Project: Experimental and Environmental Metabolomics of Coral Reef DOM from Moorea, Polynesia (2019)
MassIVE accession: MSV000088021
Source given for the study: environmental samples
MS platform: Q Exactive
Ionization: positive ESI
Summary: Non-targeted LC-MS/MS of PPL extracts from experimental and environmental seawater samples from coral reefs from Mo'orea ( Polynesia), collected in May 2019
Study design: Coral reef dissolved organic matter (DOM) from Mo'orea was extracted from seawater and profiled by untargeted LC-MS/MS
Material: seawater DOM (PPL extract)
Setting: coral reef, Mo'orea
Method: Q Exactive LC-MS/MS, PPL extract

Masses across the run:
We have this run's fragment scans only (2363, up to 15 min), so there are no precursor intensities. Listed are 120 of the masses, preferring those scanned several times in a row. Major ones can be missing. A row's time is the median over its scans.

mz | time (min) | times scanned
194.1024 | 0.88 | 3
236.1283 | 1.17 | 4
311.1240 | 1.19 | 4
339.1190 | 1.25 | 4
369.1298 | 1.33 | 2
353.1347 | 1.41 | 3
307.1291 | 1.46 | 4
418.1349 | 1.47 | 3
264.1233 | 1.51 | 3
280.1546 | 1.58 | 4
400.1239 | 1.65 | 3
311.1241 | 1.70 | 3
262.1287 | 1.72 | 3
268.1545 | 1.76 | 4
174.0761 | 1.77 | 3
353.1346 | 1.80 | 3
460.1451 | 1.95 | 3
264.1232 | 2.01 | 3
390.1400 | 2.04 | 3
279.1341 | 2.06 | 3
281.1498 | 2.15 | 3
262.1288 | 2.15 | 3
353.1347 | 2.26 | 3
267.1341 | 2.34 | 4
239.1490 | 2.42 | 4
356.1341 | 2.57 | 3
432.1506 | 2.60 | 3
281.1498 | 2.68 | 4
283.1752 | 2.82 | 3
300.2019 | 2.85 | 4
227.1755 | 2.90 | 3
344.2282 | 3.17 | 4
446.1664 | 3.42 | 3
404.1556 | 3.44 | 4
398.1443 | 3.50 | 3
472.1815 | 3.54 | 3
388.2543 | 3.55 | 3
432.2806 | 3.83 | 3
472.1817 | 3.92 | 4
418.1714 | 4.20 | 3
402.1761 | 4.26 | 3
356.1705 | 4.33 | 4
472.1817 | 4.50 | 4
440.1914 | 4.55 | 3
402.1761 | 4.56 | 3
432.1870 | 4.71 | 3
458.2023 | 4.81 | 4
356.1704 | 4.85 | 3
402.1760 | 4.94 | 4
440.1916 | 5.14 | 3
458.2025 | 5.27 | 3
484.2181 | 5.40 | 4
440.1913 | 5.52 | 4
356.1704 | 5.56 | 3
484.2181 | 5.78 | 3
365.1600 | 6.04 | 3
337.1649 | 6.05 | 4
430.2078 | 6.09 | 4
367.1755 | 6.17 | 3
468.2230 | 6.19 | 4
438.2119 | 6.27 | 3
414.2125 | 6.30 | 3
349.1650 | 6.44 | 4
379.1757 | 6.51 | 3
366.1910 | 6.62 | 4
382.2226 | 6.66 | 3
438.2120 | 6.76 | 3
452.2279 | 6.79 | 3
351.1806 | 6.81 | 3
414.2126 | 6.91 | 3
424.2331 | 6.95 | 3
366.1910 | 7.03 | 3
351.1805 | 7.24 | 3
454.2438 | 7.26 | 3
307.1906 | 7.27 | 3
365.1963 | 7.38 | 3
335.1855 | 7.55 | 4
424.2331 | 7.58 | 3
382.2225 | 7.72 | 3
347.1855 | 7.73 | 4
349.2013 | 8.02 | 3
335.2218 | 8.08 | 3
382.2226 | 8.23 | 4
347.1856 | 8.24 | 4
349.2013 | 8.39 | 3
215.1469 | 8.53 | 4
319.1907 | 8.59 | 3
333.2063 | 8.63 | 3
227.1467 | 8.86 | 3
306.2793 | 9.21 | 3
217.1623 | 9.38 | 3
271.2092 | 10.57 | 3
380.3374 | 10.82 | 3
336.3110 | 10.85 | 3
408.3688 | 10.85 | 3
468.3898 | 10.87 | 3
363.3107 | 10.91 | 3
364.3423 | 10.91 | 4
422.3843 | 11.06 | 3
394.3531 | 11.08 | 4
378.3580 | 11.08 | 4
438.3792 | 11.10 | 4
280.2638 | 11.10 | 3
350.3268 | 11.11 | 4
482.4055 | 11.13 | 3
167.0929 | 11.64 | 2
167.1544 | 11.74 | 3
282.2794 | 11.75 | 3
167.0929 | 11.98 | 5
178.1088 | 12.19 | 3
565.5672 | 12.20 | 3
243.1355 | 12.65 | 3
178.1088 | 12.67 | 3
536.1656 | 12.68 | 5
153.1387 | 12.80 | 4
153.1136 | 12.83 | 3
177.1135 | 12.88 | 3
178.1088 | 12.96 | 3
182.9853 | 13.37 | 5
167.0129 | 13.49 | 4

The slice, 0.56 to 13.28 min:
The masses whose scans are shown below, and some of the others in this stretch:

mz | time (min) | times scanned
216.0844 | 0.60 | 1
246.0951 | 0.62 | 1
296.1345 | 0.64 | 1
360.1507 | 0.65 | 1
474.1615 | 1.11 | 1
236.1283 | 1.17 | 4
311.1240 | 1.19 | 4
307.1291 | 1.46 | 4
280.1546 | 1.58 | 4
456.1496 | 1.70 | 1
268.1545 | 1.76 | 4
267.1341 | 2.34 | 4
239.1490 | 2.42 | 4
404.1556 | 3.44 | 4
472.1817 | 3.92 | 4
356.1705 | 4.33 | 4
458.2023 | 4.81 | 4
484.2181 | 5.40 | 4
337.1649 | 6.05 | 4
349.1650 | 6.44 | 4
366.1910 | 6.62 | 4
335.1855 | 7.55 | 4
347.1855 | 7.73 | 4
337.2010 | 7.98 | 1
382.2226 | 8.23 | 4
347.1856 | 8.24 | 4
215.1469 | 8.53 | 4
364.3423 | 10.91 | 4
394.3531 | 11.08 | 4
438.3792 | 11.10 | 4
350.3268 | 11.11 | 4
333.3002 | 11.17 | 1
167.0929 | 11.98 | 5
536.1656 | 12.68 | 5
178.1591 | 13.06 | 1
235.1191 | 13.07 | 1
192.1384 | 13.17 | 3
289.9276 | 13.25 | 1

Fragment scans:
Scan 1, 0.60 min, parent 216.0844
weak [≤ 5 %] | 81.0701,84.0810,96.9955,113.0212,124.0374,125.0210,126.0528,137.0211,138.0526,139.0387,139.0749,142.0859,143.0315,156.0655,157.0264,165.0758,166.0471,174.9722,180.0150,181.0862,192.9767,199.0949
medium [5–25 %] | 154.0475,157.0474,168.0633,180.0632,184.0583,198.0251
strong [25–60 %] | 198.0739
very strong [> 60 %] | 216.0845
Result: C7H15NNaO5+; most likely C7H15NO5 as [M+Na]+. No structure assigned. Confidence 0.92.
Annotated peaks: 113.0212 C3H6NaO3+ | 125.0210 C4H6NaO3+ (loss of C3H9NO2) | 126.0528 C4H9NNaO2+ (loss of C3H6O3) | 138.0526 C5H9NNaO2+ (loss of C2H6O3) | 143.0315 C4H8NaO4+ (loss of C3H7NO) | 154.0475 C5H9NNaO3+ (loss of C2H6O2) | 157.0474 C5H10NaO4+ (loss of C2H5NO) | 168.0633 C6H11NNaO3+ (loss of CH4O2) | 184.0583 C6H11NNaO4+ (loss of CH4O) | 198.0739 C7H13NNaO4+ (loss of H2O) | 216.0845 precursor

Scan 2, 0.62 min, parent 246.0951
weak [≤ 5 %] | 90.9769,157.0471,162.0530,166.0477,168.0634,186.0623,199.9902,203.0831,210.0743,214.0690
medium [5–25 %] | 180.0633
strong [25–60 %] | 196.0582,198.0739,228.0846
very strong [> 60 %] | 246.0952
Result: Tentative composition C8H17NNaO6+. Confidence 0.66.
Annotated peaks: 157.0471 C5H10NaO4+ (loss of C3H7NO2) | 168.0634 C6H11NNaO3+ (loss of C2H6O3) | 198.0739 C7H13NNaO4+ (loss of CH4O2) | 214.0690 C7H13NNaO5+ (loss of CH4O) | 228.0846 C8H15NNaO5+ (loss of H2O) | 246.0952 precursor

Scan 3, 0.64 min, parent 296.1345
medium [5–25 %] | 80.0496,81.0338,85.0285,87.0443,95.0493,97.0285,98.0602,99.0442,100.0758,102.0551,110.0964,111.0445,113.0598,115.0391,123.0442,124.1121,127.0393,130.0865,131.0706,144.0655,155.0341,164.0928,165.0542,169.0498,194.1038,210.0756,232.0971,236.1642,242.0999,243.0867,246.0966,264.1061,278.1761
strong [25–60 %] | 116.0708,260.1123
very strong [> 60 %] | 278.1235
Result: C11H22NO8+; most likely C11H21NO8 as [M+H]+. No structure assigned. Confidence 0.93.
Annotated peaks: 80.0496 C5H6N+ | 81.0338 C5H5O+ | 85.0285 C4H5O2+ | 87.0443 C4H7O2+ | 95.0493 C6H7O+ | 97.0285 C5H5O2+ | 98.0602 C5H8NO+ | 99.0442 C5H7O2+ | 100.0758 C5H10NO+ | 102.0551 C4H8NO2+ | 110.0964 C7H12N+ | 111.0445 C6H7O2+ | 113.0598 C6H9O2+ | 115.0391 C5H7O3+ | 116.0708 C5H10NO2+ | 123.0442 C7H7O2+ | 124.1121 C8H14N+ | 127.0393 C6H7O3+ | 130.0865 C6H12NO2+ | 131.0706 C6H11O3+ | 144.0655 C6H10NO3+ | 155.0341 C7H7O4+ | 164.0928 C6H14NO4+ | 165.0542 C9H9O3+ | 169.0498 C8H9O4+ | 210.0756 C10H12NO4+ | 243.0867 C11H15O6+ (loss of 2 H2O + NH3) | 246.0966 C10H16NO6+ | 260.1123 C11H18NO6+ (loss of 2 H2O) | 278.1235 C11H20NO7+ (loss of H2O)

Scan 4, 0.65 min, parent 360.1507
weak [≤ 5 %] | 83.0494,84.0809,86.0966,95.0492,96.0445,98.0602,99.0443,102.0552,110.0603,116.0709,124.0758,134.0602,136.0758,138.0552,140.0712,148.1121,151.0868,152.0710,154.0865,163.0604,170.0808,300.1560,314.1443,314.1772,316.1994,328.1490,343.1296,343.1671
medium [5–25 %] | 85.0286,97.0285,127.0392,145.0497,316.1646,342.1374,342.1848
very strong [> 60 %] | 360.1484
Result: The ion is C12H26NO11+. Confidence 0.97.
Annotated peaks: 83.0494 C5H7O+ | 84.0809 C5H10N+ | 85.0286 C4H5O2+ | 86.0966 C5H12N+ | 95.0492 C6H7O+ | 96.0445 C5H6NO+ | 97.0285 C5H5O2+ | 98.0602 C5H8NO+ | 99.0443 C5H7O2+ | 102.0552 C4H8NO2+ | 110.0603 C6H8NO+ | 116.0709 C5H10NO2+ | 124.0758 C7H10NO+ | 127.0392 C6H7O3+ | 134.0602 C8H8NO+ | 136.0758 C8H10NO+ | 138.0552 C7H8NO2+ | 140.0712 C7H10NO2+ | 145.0497 C6H9O4+ | 148.1121 C10H14N+ | 152.0710 C8H10NO2+ | 154.0865 C8H12NO2+ | 163.0604 C6H11O5+ | 170.0808 C8H12NO3+ | 314.1443 C11H24NO9+ (loss of CH2O2) | 360.1484 precursor

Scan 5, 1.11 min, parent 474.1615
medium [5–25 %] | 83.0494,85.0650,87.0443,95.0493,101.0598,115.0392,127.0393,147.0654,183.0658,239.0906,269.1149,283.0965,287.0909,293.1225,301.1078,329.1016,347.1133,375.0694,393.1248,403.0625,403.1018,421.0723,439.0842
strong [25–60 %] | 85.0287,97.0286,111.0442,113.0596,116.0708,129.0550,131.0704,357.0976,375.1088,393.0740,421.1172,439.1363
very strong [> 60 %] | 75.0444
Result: Tentative composition C20H28NO12+. Confidence 0.82.
Annotated peaks: 75.0444 C3H7O2+ | 83.0494 C5H7O+ | 85.0287 C4H5O2+ | 85.0650 C5H9O+ | 87.0443 C4H7O2+ | 95.0493 C6H7O+ | 97.0286 C5H5O2+ | 101.0598 C5H9O2+ | 111.0442 C6H7O2+ | 113.0596 C6H9O2+ | 115.0392 C5H7O3+ | 127.0393 C6H7O3+ | 129.0550 C6H9O3+ | 131.0704 C6H11O3+ | 147.0654 C6H11O4+ | 183.0658 C9H11O4+ | 239.0906 C12H15O5+ | 283.0965 C17H15O4+ | 293.1225 C12H21O8+ | 301.1078 C17H17O5+ | 329.1016 C18H17O6+ | 347.1133 C18H19O7+ | 357.0976 C19H17O7+ | 375.1088 C19H19O8+ | 403.1018 C20H19O9+

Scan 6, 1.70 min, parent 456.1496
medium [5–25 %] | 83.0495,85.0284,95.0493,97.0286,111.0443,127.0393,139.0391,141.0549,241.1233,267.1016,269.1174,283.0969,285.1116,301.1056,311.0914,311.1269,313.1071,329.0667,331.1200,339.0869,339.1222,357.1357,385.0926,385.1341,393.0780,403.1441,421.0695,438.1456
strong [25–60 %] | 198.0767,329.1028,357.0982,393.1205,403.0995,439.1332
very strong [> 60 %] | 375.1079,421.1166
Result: Tentative composition C20H26NO11+. Confidence 0.84.
Annotated peaks: 83.0495 C5H7O+ | 85.0284 C4H5O2+ | 95.0493 C6H7O+ | 97.0286 C5H5O2+ | 111.0443 C6H7O2+ | 127.0393 C6H7O3+ | 139.0391 C7H7O3+ | 141.0549 C7H9O3+ | 198.0767 C9H12NO4+ | 241.1233 C16H17O2+ | 267.1016 C17H15O3+ | 269.1174 C17H17O3+ | 283.0969 C17H15O4+ | 285.1116 C17H17O4+ | 311.0914 C18H15O5+ | 313.1071 C18H17O5+ | 329.0667 C17H13O7+ | 329.1028 C18H17O6+ | 339.0869 C19H15O6+ | 357.0982 C19H17O7+ | 375.1079 C19H19O8+ | 385.0926 C20H17O8+

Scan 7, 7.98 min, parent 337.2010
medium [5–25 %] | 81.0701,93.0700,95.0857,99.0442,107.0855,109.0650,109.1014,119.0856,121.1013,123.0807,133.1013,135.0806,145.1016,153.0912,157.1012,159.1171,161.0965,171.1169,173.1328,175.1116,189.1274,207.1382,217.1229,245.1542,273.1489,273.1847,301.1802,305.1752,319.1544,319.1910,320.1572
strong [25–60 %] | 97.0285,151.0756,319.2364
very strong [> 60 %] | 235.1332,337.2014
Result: Tentative composition C19H29O5+. Confidence 0.84.
Annotated peaks: 81.0701 C6H9+ | 93.0700 C7H9+ | 95.0857 C7H11+ | 97.0285 C5H5O2+ | 99.0442 C5H7O2+ | 107.0855 C8H11+ | 109.0650 C7H9O+ | 109.1014 C8H13+ | 119.0856 C9H11+ | 121.1013 C9H13+ | 123.0807 C8H11O+ | 133.1013 C10H13+ | 135.0806 C9H11O+ | 145.1016 C11H13+ | 151.0756 C9H11O2+ | 153.0912 C9H13O2+ | 157.1012 C12H13+ | 159.1171 C12H15+ | 161.0965 C11H13O+ | 171.1169 C13H15+ | 173.1328 C13H17+ | 175.1116 C12H15O+ | 189.1274 C13H17O+ | 207.1382 C13H19O2+ | 217.1229 C14H17O2+ | 235.1332 C14H19O3+ | 245.1542 C16H21O2+ (loss of C3H8O3) | 273.1489 C17H21O3+ | 273.1847 C18H25O2+ (loss of CH2O2 + H2O) | 301.1802 C19H25O3+ (loss of 2 H2O) | 305.1752 C18H25O4+ (loss of CH4O) | 319.1910 C19H27O4+ (loss of H2O) | 337.2014 precursor

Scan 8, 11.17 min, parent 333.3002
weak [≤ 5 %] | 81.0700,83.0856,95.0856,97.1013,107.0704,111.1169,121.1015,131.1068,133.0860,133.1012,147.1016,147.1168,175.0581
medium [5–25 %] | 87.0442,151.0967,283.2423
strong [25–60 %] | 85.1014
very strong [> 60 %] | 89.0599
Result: Tentatively 2-[2-(2-tridecoxyethoxy)ethoxy]ethanol, CCCCCCCCCCCCCOCCOCCOCCO or a related isomer (C19H40O4, [M+H]+). Confidence 0.51. Likely class: Organooxygen compounds.
Chance of each structure for C19H40O4 [M+H]+: 2-[2-(2-tridecoxyethoxy)ethoxy]ethanol, CCCCCCCCCCCCCOCCOCCOCCO: 0.18 | something else: 0.82
Annotated peaks: 85.1014 C6H13+ | 87.0442 C4H7O2+ | 97.1013 C7H13+ | 131.1068 C7H15O2+ | 151.0967 C6H15O4+

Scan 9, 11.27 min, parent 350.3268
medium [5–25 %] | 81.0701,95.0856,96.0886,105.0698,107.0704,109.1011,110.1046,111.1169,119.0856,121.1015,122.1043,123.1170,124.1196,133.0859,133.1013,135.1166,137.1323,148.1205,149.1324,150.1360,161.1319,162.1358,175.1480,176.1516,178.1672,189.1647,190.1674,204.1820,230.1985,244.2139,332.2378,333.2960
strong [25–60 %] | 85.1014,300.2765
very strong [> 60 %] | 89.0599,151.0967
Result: Comes out with scan 8, and together they fit one molecule, C19H40O4, as [M+H]+ there and [M+NH4]+ here. Tentatively 2-[2-(2-tridecoxyethoxy)ethoxy]ethanol, CCCCCCCCCCCCCOCCOCCOCCO or a related isomer (C19H40O4, [M+NH4]+). Confidence 0.51. Likely class: Organooxygen compounds.
Annotated peaks: 81.0701 C6H9+ | 85.1014 C6H13+ | 95.0856 C7H11+ | 105.0698 C8H9+ | 107.0704 C4H11O3+ | 109.1011 C8H13+ | 111.1169 C8H15+ | 119.0856 C9H11+ | 121.1015 C9H13+ | 123.1170 C9H15+ | 133.1013 C10H13+ | 135.1166 C10H15+ | 137.1323 C10H17+ | 149.1324 C11H17+ | 151.0967 C6H15O4+ | 161.1319 C12H17+ | 175.1480 C13H19+ | 189.1647 C14H21+

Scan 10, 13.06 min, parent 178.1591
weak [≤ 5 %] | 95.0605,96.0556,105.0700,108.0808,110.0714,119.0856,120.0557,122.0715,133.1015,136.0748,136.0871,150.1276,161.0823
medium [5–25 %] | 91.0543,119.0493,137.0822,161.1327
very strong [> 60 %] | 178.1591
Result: C12H20N+; most likely C12H19N as [M+H]+. No structure assigned.

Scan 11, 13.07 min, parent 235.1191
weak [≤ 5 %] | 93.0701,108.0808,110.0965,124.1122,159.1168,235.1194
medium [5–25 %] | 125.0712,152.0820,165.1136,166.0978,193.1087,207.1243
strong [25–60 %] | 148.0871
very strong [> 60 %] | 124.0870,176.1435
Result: Tentative composition C11H15N4O2+. The call may need more than this one scan. Confidence 0.67.
Annotated peaks: 93.0701 C7H9+ | 124.0870 C6H10N3+ | 125.0712 C6H9N2O+ | 148.0871 C8H10N3+ (loss of C3H5NO2) | 152.0820 C7H10N3O+ (loss of C4H5NO) | 165.1136 C8H13N4+ (loss of C3H2O2) | 166.0978 C8H12N3O+ (loss of C3H3NO) | 193.1087 C9H13N4O+ (loss of C2H2O) | 207.1243 C10H15N4O+ (loss of CO) | 235.1194 precursor

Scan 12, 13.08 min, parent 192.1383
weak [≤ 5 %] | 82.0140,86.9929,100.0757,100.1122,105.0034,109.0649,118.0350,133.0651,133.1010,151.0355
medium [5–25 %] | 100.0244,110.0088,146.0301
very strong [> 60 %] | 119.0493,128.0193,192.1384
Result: The ion is C12H18NO+.

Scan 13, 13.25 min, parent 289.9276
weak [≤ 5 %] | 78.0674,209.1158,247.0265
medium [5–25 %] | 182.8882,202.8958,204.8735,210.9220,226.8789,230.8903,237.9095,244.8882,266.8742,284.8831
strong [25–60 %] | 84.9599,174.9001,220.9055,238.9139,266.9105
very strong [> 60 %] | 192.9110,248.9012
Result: Likely inorganic or metal-containing ion. Confidence 0.80.

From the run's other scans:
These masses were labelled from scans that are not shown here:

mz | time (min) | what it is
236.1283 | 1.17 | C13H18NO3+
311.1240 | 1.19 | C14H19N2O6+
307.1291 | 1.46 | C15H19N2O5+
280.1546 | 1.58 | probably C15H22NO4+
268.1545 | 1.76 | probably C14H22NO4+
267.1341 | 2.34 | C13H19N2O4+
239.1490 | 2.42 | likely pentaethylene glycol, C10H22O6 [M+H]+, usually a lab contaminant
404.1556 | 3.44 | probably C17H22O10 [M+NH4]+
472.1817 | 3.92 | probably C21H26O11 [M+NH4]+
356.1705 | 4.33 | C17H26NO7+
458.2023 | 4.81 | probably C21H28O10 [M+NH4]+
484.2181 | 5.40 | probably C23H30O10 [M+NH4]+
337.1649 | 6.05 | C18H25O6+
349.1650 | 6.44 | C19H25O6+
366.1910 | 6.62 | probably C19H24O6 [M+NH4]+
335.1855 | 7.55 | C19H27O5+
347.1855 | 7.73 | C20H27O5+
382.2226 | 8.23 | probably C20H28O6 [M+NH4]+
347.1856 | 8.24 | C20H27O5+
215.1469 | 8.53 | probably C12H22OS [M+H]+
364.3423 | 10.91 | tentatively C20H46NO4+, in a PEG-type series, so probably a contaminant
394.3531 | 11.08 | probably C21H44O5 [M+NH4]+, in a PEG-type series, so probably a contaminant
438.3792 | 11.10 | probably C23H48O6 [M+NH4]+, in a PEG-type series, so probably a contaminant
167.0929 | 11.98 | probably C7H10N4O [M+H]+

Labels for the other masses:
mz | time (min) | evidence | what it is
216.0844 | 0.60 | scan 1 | probably C7H15NO5 [M+Na]+
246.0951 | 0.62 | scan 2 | tentatively C8H17NNaO6+
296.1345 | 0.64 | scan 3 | probably C11H21NO8 [M+H]+
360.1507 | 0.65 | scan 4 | C12H26NO11+
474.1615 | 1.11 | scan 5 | tentatively C20H28NO12+
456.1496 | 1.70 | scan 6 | tentatively C20H26NO11+
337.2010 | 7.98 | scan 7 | tentatively C19H29O5+
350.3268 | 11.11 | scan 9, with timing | probably [M+NH4]+ of the molecule that gives 333.3002 (tentatively 2-[2-(2-tridecoxyethoxy)ethoxy]ethanol or an isomer), usually a lab contaminant
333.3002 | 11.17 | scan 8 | tentatively 2-[2-(2-tridecoxyethoxy)ethoxy]ethanol or an isomer, C19H40O4 [M+H]+, usually a lab contaminant
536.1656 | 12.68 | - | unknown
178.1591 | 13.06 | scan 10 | probably C12H19N [M+H]+
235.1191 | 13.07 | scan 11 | tentatively C11H15N4O2+
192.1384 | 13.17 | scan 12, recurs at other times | probably C12H18NO+ (perhaps background, or a peak's tail)
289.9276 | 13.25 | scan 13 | probably an inorganic or metal-containing ion

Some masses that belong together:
- At 11.17 min, 2 masses probably come from one molecule, tentatively 2-[2-(2-tridecoxyethoxy)ethoxy]ethanol or an isomer (C19H40O4), usually a lab contaminant: 333.3002 [M+H]+ and 350.3268 [M+NH4]+.